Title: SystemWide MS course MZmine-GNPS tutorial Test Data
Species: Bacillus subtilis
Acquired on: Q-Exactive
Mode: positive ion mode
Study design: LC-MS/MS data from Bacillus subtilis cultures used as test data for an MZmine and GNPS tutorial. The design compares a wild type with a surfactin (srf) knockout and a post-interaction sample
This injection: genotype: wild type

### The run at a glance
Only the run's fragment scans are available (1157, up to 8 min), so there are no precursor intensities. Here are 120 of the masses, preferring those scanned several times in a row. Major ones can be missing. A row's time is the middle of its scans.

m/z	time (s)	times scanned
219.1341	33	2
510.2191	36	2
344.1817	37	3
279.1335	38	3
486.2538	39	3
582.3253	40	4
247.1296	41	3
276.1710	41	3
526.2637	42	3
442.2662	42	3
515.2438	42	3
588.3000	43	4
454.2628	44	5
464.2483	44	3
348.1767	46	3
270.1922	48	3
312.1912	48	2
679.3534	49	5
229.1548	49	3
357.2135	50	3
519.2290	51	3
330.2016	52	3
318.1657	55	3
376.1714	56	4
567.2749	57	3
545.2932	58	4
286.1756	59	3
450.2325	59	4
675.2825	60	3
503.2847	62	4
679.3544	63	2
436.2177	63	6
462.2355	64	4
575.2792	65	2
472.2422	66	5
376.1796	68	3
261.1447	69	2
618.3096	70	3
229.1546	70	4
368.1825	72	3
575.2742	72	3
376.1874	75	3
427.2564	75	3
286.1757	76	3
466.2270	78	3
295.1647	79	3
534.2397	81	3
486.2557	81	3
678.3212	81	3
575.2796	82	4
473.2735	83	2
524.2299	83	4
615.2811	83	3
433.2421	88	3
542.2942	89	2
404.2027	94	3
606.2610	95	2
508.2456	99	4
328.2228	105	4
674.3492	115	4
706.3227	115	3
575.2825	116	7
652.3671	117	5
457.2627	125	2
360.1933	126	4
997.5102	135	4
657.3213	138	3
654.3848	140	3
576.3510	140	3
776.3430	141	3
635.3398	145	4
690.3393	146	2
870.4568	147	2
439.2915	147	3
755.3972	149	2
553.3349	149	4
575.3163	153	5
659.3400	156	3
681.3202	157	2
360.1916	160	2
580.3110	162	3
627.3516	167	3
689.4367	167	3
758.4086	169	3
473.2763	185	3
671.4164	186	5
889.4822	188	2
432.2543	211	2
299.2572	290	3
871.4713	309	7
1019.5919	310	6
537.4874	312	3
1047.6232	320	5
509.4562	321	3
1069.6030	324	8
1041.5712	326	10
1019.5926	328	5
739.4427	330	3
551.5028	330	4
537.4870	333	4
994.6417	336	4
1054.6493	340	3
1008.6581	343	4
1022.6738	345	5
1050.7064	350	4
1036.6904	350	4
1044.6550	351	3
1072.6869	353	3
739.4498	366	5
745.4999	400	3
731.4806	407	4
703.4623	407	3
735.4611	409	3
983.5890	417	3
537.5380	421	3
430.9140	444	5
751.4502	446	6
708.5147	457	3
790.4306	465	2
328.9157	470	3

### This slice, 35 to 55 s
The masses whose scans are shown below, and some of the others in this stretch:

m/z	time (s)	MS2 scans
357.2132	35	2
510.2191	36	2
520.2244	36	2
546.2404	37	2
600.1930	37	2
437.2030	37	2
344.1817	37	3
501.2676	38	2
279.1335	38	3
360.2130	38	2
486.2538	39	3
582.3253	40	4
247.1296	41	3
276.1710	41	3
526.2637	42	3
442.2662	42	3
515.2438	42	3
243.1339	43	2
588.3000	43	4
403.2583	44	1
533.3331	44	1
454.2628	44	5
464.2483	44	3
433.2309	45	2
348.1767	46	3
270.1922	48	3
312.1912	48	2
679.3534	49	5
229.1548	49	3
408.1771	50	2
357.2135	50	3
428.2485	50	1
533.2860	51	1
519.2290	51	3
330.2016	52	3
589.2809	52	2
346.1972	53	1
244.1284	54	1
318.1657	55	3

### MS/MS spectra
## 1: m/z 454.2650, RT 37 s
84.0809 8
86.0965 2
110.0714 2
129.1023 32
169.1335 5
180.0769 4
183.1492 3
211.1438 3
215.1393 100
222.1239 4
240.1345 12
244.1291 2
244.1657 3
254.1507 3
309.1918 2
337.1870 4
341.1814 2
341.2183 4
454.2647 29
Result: Ion formula probably C21H36N5O6+. This spectrum alone may not be enough to confirm it. Confidence 0.62.
Peaks: m/z 454.2647 precursor; m/z 240.1345 C11H18N3O3+; m/z 215.1393 C10H19N2O3+; m/z 169.1335 C9H17N2O+; m/z 129.1023 C6H13N2O+; m/z 84.0809 C5H10N+

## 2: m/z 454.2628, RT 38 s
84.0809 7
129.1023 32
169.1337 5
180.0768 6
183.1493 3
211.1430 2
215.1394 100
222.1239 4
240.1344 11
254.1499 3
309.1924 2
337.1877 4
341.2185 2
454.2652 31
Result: Low-mass fragments fit 129.1023 C6H13N2O+, 84.0809 C5H10N+.

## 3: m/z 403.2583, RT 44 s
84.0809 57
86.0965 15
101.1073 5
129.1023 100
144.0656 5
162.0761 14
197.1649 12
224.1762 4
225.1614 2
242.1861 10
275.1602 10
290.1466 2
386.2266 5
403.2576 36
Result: Low-mass fragments fit 162.0761 C6H12NO4+, 144.0656 C6H10NO3+, 129.1023 C6H13N2O+, 86.0965 C5H12N+, 84.0809 C5H10N+. Formula candidates: C23H35N2O4+, score 0.42.

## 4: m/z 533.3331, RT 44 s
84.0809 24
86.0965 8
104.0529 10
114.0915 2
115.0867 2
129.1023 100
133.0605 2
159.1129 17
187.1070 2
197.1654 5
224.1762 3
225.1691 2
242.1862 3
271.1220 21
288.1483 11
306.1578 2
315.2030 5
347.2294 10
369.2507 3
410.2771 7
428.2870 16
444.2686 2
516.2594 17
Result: Ion formula probably C28H45N4O6+. Confidence 0.53.
Peaks: m/z 428.2870 C22H40N2O6+•; m/z 347.2294 C15H31N4O5+ (loss of C13H14O); m/z 315.2030 C14H27N4O4+; m/z 271.1220 C19H15N2+; m/z 197.1654 C11H21N2O+; m/z 159.1129 C7H15N2O2+; m/z 129.1023 C6H13N2O+; m/z 86.0965 C5H12N+; m/z 84.0809 C5H10N+

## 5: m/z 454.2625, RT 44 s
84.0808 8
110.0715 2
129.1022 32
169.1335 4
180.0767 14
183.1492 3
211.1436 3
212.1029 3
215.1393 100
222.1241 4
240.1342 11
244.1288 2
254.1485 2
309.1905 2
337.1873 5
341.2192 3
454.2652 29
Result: Low-mass fragments fit 129.1022 C6H13N2O+, 84.0808 C5H10N+.

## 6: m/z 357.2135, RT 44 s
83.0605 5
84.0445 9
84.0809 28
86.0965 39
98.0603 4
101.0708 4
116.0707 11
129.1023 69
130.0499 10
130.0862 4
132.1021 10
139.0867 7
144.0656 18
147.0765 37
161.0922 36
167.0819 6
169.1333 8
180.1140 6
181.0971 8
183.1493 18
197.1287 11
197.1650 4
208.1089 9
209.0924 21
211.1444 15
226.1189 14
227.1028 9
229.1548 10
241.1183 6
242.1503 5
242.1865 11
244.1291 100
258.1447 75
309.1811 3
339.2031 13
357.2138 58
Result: C16H29N4O5+; most likely C16H28N4O5 as [M+H]+. No structure assigned. Confidence 0.94.
Peaks: m/z 357.2138 precursor; m/z 339.2031 C16H27N4O4+ (loss of H2O); m/z 258.1447 C11H20N3O4+ (loss of C5H9NO); m/z 244.1291 C10H18N3O4+ (loss of C6H11NO); m/z 242.1865 C12H24N3O2+ (loss of C4H5NO3); m/z 242.1503 C11H20N3O3+ (loss of C5H9NO2); m/z 241.1183 C11H17N2O4+ (loss of C5H12N2O); m/z 229.1548 C11H21N2O3+ (loss of C5H8N2O2); m/z 227.1028 C10H15N2O4+ (loss of C6H14N2O); m/z 226.1189 C10H16N3O3+ (loss of C6H13NO2); m/z 211.1444 C11H19N2O2+ (loss of C5H10N2O3); m/z 209.0924 C10H13N2O3+ (loss of C6H16N2O2); m/z 208.1089 C10H14N3O2+ (loss of C6H15NO3); m/z 197.1650 C11H21N2O+ (loss of C5H8N2O4); m/z 197.1287 C10H17N2O2+ (loss of C6H12N2O3); m/z 183.1493 C10H19N2O+ (loss of C6H10N2O4); m/z 181.0971 C9H13N2O2+ (loss of C7H16N2O3); m/z 180.1140 C9H14N3O+ (loss of C7H15NO4); m/z 169.1333 C9H17N2O+ (loss of C7H12N2O4); m/z 167.0819 C8H11N2O2+ (loss of C8H18N2O3); m/z 161.0922 C6H13N2O3+ (loss of C10H16N2O2); m/z 147.0765 C5H11N2O3+; m/z 144.0656 C6H10NO3+; m/z 139.0867 C7H11N2O+; m/z 132.1021 C6H14NO2+; m/z 130.0499 C5H8NO3+; m/z 129.1023 C6H13N2O+; m/z 116.0707 C5H10NO2+; m/z 98.0603 C5H8NO+; m/z 86.0965 C5H12N+; m/z 84.0809 C5H10N+; m/z 84.0445 C4H6NO+; m/z 83.0605 C4H7N2+

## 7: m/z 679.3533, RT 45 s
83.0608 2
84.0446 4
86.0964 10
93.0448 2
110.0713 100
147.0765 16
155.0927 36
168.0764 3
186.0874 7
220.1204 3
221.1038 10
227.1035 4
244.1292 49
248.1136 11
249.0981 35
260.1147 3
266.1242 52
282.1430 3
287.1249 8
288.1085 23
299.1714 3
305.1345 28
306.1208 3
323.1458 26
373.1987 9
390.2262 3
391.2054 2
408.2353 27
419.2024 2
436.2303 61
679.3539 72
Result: C29H47N10O9+; most likely C29H46N10O9 as [M+H]+. No structure assigned. Confidence 1.00.
Peaks: m/z 679.3539 precursor; m/z 305.1345 C12H21N2O7+; m/z 249.0981 C11H13N4O3+; m/z 244.1292 C10H18N3O4+; m/z 221.1038 C10H13N4O2+; m/z 186.0874 C7H12N3O3+; m/z 155.0927 C6H11N4O+; m/z 147.0765 C5H11N2O3+; m/z 110.0713 C5H8N3+; m/z 86.0964 C5H12N+
Structure candidates for C29H46N10O9 [M+H]+, most likely first: CC(C)CC(NC(=O)CNC(=O)C(CCC(N)=O)NC(=O)C(N)Cc1cnc[nH]1)C(=O)N1CCCC1C(=O)NC(CCC(N)=O)C(=O)O (0.42); CCC(C)C(NC(=O)CNC(=O)C(CCC(N)=O)NC(=O)C(N)Cc1cnc[nH]1)C(=O)N1CCCC1C(=O)NC(CCC(N)=O)C(=O)O (in silico) (0.05); none of these (0.53)

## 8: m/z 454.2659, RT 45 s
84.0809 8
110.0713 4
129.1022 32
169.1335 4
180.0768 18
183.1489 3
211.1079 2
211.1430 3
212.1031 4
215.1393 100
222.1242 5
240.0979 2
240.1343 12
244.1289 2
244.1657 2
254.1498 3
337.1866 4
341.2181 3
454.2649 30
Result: Ion formula probably C21H36N5O6+. This spectrum alone may not be enough to confirm it. Confidence 0.56.
Peaks: m/z 454.2649 precursor; m/z 337.1866 C16H25N4O4+ (loss of C5H11NO2); m/z 240.1343 C11H18N3O3+; m/z 222.1242 C11H16N3O2+; m/z 215.1393 C10H19N2O3+; m/z 212.1031 C9H14N3O3+; m/z 180.0768 C8H10N3O2+; m/z 169.1335 C9H17N2O+; m/z 129.1022 C6H13N2O+; m/z 84.0809 C5H10N+

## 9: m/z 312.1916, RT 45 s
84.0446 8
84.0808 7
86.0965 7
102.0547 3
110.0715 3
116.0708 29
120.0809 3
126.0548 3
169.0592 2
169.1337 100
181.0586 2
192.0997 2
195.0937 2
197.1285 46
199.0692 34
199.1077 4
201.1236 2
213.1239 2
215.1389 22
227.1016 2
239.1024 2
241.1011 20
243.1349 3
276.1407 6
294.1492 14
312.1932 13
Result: C15H26N3O4+; most likely C15H25N3O4 as [M+H]+. No structure assigned. Confidence 0.78.
Peaks: m/z 312.1932 precursor; m/z 215.1389 C10H19N2O3+ (loss of C5H7NO); m/z 197.1285 C10H17N2O2+ (loss of C5H9NO2); m/z 169.1337 C9H17N2O+ (loss of C6H9NO3); m/z 116.0708 C5H10NO2+ (loss of C10H16N2O2); m/z 86.0965 C5H12N+; m/z 84.0808 C5H10N+; m/z 84.0446 C4H6NO+

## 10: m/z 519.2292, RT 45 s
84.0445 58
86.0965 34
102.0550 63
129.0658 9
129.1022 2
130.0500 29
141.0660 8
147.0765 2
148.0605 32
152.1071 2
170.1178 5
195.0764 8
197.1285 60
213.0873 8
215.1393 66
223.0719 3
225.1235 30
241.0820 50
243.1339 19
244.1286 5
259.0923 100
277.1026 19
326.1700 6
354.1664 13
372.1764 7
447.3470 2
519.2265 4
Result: C21H35N4O11+; most likely C21H34N4O11 as [M+H]+. No structure assigned. Confidence 0.99. Class: Polypeptides.
Peaks: m/z 519.2265 precursor; m/z 372.1764 C16H26N3O7+ (loss of C5H9NO4); m/z 354.1664 C16H24N3O6+ (loss of C5H11NO5); m/z 326.1700 C15H24N3O5+ (loss of C6H11NO6); m/z 277.1026 C10H17N2O7+; m/z 259.0923 C10H15N2O6+; m/z 244.1286 C10H18N3O4+; m/z 243.1339 C11H19N2O4+; m/z 241.0820 C10H13N2O5+; m/z 225.1235 C11H17N2O3+; m/z 215.1393 C10H19N2O3+; m/z 213.0873 C9H13N2O4+; m/z 197.1285 C10H17N2O2+; m/z 195.0764 C9H11N2O3+; m/z 170.1178 C9H16NO2+; m/z 148.0605 C5H10NO4+; m/z 141.0660 C6H9N2O2+; m/z 130.0500 C5H8NO3+; m/z 129.0658 C5H9N2O2+; m/z 102.0550 C4H8NO2+; m/z 86.0965 C5H12N+; m/z 84.0445 C4H6NO+
Structure candidates for C21H34N4O11 [M+H]+, most likely first: CC(C)CC(NC(=O)C(N)CCC(=O)O)C(=O)NC(CCC(=O)O)C(=O)NC(CCC(=O)O)C(=O)O (in silico) (0.15); none of these (0.85)

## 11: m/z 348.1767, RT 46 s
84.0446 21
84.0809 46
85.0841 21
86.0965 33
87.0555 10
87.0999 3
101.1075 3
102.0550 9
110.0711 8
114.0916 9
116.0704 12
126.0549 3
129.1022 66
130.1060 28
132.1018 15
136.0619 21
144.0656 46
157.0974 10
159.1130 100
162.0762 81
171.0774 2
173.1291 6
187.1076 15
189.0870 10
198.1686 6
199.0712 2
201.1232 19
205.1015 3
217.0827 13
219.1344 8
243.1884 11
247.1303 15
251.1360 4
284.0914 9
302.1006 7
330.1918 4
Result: C14H26N3O7+; most likely C14H25N3O7 as [M+H]+. No structure assigned. Confidence 0.97.
Peaks: m/z 219.1344 C9H19N2O4+ (loss of C5H7NO3); m/z 217.0827 C8H13N2O5+ (loss of C6H13NO2); m/z 201.1232 C9H17N2O3+ (loss of C5H9NO4); m/z 189.0870 C7H13N2O4+ (loss of C7H13NO3); m/z 187.1076 C8H15N2O3+ (loss of C6H11NO4); m/z 173.1291 C8H17N2O2+ (loss of C6H9NO5); m/z 162.0762 C6H12NO4+ (loss of C8H14N2O3); m/z 159.1130 C7H15N2O2+ (loss of C7H11NO5); m/z 157.0974 C7H13N2O2+ (loss of C7H13NO5); m/z 144.0656 C6H10NO3+; m/z 132.1018 C6H14NO2+; m/z 129.1022 C6H13N2O+; m/z 116.0704 C5H10NO2+; m/z 114.0916 C6H12NO+; m/z 110.0711 C5H8N3+; m/z 102.0550 C4H8NO2+; m/z 87.0555 C3H7N2O+; m/z 86.0965 C5H12N+; m/z 84.0809 C5H10N+; m/z 84.0446 C4H6NO+

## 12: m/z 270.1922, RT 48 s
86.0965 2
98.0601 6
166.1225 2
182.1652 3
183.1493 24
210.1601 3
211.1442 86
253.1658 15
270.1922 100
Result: Tentatively cyclo(L-Leu-Arg), CC(C)CC1NC(=O)C(CCCNC(=N)N)NC1=O or a related isomer (C12H23N5O2, [M+H]+). Confidence 0.51.
Peaks: m/z 270.1922 precursor; m/z 253.1658 C12H21N4O2+ (loss of NH3); m/z 211.1442 C11H19N2O2+ (loss of CH5N3); m/z 183.1493 C10H19N2O+ (loss of C2H5N3O); m/z 98.0601 C5H8NO+ (loss of C7H16N4O)
Structure candidates for C12H23N5O2 [M+H]+, most likely first: cyclo(L-Leu-Arg), CC(C)CC1NC(=O)C(CCCNC(=N)N)NC1=O (0.36); CCC(C)C1NC(=O)C(CCCNC(=N)N)NC1=O (in silico) (0.08); none of these (0.56)

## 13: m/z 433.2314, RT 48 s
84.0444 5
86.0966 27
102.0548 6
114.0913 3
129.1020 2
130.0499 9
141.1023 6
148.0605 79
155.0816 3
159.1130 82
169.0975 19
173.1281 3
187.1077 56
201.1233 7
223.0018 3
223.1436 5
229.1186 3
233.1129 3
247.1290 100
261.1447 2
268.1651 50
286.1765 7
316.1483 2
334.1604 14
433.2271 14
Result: Low-mass fragments fit 169.0975 C8H13N2O2+, 159.1130 C7H15N2O2+, 148.0605 C5H10NO4+, 141.1023 C7H13N2O+, 130.0499 C5H8NO3+, 102.0548 C4H8NO2+, 86.0966 C5H12N+, 84.0444 C4H6NO+.

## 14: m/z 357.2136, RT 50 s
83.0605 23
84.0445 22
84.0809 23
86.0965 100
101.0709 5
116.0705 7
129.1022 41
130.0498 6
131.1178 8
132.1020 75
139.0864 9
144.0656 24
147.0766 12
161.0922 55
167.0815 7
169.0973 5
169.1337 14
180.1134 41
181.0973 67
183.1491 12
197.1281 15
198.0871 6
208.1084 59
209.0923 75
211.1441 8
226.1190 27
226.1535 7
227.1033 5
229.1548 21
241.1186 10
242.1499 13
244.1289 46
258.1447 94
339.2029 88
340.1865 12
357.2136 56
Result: C16H29N4O5+; most likely C16H28N4O5 as [M+H]+. No structure assigned. This scan alone may not settle the call. Confidence 0.93.
Peaks: m/z 357.2136 precursor; m/z 340.1865 C16H26N3O5+ (loss of NH3); m/z 339.2029 C16H27N4O4+ (loss of H2O); m/z 258.1447 C11H20N3O4+ (loss of C5H9NO); m/z 244.1289 C10H18N3O4+ (loss of C6H11NO); m/z 242.1499 C11H20N3O3+ (loss of C5H9NO2); m/z 241.1186 C11H17N2O4+ (loss of C5H12N2O); m/z 229.1548 C11H21N2O3+ (loss of C5H8N2O2); m/z 227.1033 C10H15N2O4+ (loss of C6H14N2O); m/z 226.1190 C10H16N3O3+ (loss of C6H13NO2); m/z 211.1441 C11H19N2O2+ (loss of C5H10N2O3); m/z 209.0923 C10H13N2O3+ (loss of C6H16N2O2); m/z 208.1084 C10H14N3O2+ (loss of C6H15NO3); m/z 198.0871 C8H12N3O3+ (loss of C8H17NO2); m/z 197.1281 C10H17N2O2+ (loss of C6H12N2O3); m/z 183.1491 C10H19N2O+ (loss of C6H10N2O4); m/z 181.0973 C9H13N2O2+ (loss of C7H16N2O3); m/z 180.1134 C9H14N3O+ (loss of C7H15NO4); m/z 169.1337 C9H17N2O+ (loss of C7H12N2O4); m/z 169.0973 C8H13N2O2+ (loss of C8H16N2O3); m/z 167.0815 C8H11N2O2+ (loss of C8H18N2O3); m/z 161.0922 C6H13N2O3+ (loss of C10H16N2O2); m/z 147.0766 C5H11N2O3+; m/z 144.0656 C6H10NO3+; m/z 139.0864 C7H11N2O+; m/z 132.1020 C6H14NO2+; m/z 131.1178 C6H15N2O+; m/z 130.0498 C5H8NO3+; m/z 129.1022 C6H13N2O+; m/z 116.0705 C5H10NO2+; m/z 101.0709 C4H9N2O+; m/z 86.0965 C5H12N+; m/z 84.0809 C5H10N+; m/z 84.0445 C4H6NO+; m/z 83.0605 C4H7N2+
Structure candidates for C16H28N4O5 [M+H]+, most likely first: Gln-Pro-Leu, CC(C)CC(NC(=O)C1CCCN1C(=O)C(N)CCC(N)=O)C(=O)O (0.24); Gln-Pro-Ile, CCC(C)C(NC(=O)C1CCCN1C(=O)C(N)CCC(N)=O)C(=O)O (0.14); none of these (0.62)

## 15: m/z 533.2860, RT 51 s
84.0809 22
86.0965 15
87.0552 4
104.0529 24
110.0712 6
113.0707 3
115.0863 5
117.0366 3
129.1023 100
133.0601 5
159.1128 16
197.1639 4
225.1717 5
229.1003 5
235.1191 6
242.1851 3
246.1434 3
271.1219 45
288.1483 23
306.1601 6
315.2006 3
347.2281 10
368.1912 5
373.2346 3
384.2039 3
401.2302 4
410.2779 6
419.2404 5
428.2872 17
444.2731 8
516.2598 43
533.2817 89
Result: Precursor loses NH3 to 516.2598. Low-mass fragments fit 159.1128 C7H15N2O2+, 129.1023 C6H13N2O+, 115.0863 C5H11N2O+, 110.0712 C5H8N3+, 86.0965 C5H12N+, 84.0809 C5H10N+.

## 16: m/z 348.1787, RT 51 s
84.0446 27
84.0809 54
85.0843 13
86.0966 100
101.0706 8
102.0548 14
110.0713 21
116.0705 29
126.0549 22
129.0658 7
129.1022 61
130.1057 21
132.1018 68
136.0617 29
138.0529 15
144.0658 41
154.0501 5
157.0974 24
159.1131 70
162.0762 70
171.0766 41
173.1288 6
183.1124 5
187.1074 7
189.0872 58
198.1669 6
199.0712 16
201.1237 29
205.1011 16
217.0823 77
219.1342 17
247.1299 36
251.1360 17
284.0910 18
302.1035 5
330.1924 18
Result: Low-mass fragments fit 173.1288 C8H17N2O2+, 171.0766 C7H11N2O3+, 162.0762 C6H12NO4+, 159.1131 C7H15N2O2+, 157.0974 C7H13N2O2+, 154.0501 C7H8NO3+, 144.0658 C6H10NO3+, 136.0617 C5H6N5+, 132.1018 C6H14NO2+, 129.1022 C6H13N2O+, 129.0658 C5H9N2O2+, 126.0549 C6H8NO2+, 116.0705 C5H10NO2+, 110.0713 C5H8N3+, 102.0548 C4H8NO2+, 101.0706 C4H9N2O+, 86.0966 C5H12N+, 84.0809 C5H10N+, 84.0446 C4H6NO+.

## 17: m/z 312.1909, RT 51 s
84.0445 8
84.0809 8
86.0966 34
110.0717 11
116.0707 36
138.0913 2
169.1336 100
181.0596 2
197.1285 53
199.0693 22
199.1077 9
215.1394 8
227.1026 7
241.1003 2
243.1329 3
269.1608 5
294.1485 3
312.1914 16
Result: C15H26N3O4+; most likely C15H25N3O4 as [M+H]+. No structure assigned. Confidence 0.80.
Peaks: m/z 312.1914 precursor; m/z 227.1026 C10H15N2O4+ (loss of C5H11N); m/z 215.1394 C10H19N2O3+ (loss of C5H7NO); m/z 199.1077 C9H15N2O3+ (loss of C6H11NO); m/z 197.1285 C10H17N2O2+ (loss of C5H9NO2); m/z 169.1336 C9H17N2O+ (loss of C6H9NO3); m/z 116.0707 C5H10NO2+ (loss of C10H16N2O2); m/z 110.0717 C5H8N3+; m/z 86.0966 C5H12N+; m/z 84.0809 C5H10N+; m/z 84.0445 C4H6NO+

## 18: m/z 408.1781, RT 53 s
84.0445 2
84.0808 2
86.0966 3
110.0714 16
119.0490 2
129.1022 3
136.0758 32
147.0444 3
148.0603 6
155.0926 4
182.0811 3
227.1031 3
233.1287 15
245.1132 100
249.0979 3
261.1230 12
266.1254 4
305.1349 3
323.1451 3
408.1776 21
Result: [M+H]+ of C19H25N3O7; probably Tyr-Pro-Glu, NC(Cc1ccc(O)cc1)C(=O)N1CCCC1C(=O)NC(CCC(=O)O)C(=O)O or a near isomer. Confidence 0.75.
Peaks: m/z 408.1776 precursor; m/z 261.1230 C14H17N2O3+ (loss of C5H9NO4); m/z 245.1132 C10H17N2O5+ (loss of C9H9NO2); m/z 233.1287 C13H17N2O2+ (loss of C6H9NO5); m/z 148.0603 C5H10NO4+; m/z 136.0758 C8H10NO+; m/z 110.0714 C5H8N3+

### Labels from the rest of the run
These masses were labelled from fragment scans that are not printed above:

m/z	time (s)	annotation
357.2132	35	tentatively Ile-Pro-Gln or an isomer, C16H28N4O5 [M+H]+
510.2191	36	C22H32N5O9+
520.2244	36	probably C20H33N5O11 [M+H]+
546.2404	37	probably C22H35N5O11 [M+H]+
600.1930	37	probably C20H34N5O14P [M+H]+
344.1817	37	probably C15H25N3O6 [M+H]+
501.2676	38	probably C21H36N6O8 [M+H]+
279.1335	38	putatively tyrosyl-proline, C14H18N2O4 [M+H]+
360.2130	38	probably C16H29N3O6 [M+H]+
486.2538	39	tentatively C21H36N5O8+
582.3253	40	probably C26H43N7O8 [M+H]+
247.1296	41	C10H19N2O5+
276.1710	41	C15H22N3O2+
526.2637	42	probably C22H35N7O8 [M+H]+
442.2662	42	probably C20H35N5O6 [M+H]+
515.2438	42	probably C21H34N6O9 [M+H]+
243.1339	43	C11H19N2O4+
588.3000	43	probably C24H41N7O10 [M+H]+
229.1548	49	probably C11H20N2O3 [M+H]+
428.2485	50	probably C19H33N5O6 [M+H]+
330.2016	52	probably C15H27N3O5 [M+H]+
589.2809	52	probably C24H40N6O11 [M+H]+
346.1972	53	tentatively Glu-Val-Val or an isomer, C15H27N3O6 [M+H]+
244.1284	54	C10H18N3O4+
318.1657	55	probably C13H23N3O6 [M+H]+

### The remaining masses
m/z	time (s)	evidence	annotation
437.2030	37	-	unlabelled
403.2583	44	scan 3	unlabelled
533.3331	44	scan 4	tentatively C28H45N4O6+
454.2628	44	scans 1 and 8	tentatively C21H36N5O6+
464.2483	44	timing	probably [M+Na]+ of the molecule that gives 442.2662 (C20H35N5O6)
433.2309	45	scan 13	unlabelled
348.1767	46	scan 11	probably C14H25N3O7 [M+H]+
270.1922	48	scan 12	tentatively cyclo(L-Leu-Arg) or an isomer, C12H23N5O2 [M+H]+
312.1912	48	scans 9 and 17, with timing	probably [M+H-H2O]+ of the molecule that gives 330.2016 (C15H27N3O5)
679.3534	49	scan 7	probably C29H46N10O9 [M+H]+
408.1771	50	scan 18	likely Tyr-Pro-Glu or an isomer, C19H25N3O7 [M+H]+
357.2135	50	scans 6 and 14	probably C16H28N4O5 [M+H]+
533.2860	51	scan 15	unlabelled
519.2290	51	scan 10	probably C21H34N4O11 [M+H]+

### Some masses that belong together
- At 42 s, 2 masses probably come from one molecule, C20H35N5O6: 442.2662 [M+H]+ and 464.2483 [M+Na]+.
- At 52 s, 2 masses probably come from one molecule, C15H27N3O5: 330.2016 [M+H]+ and 312.1912 [M+H-H2O]+.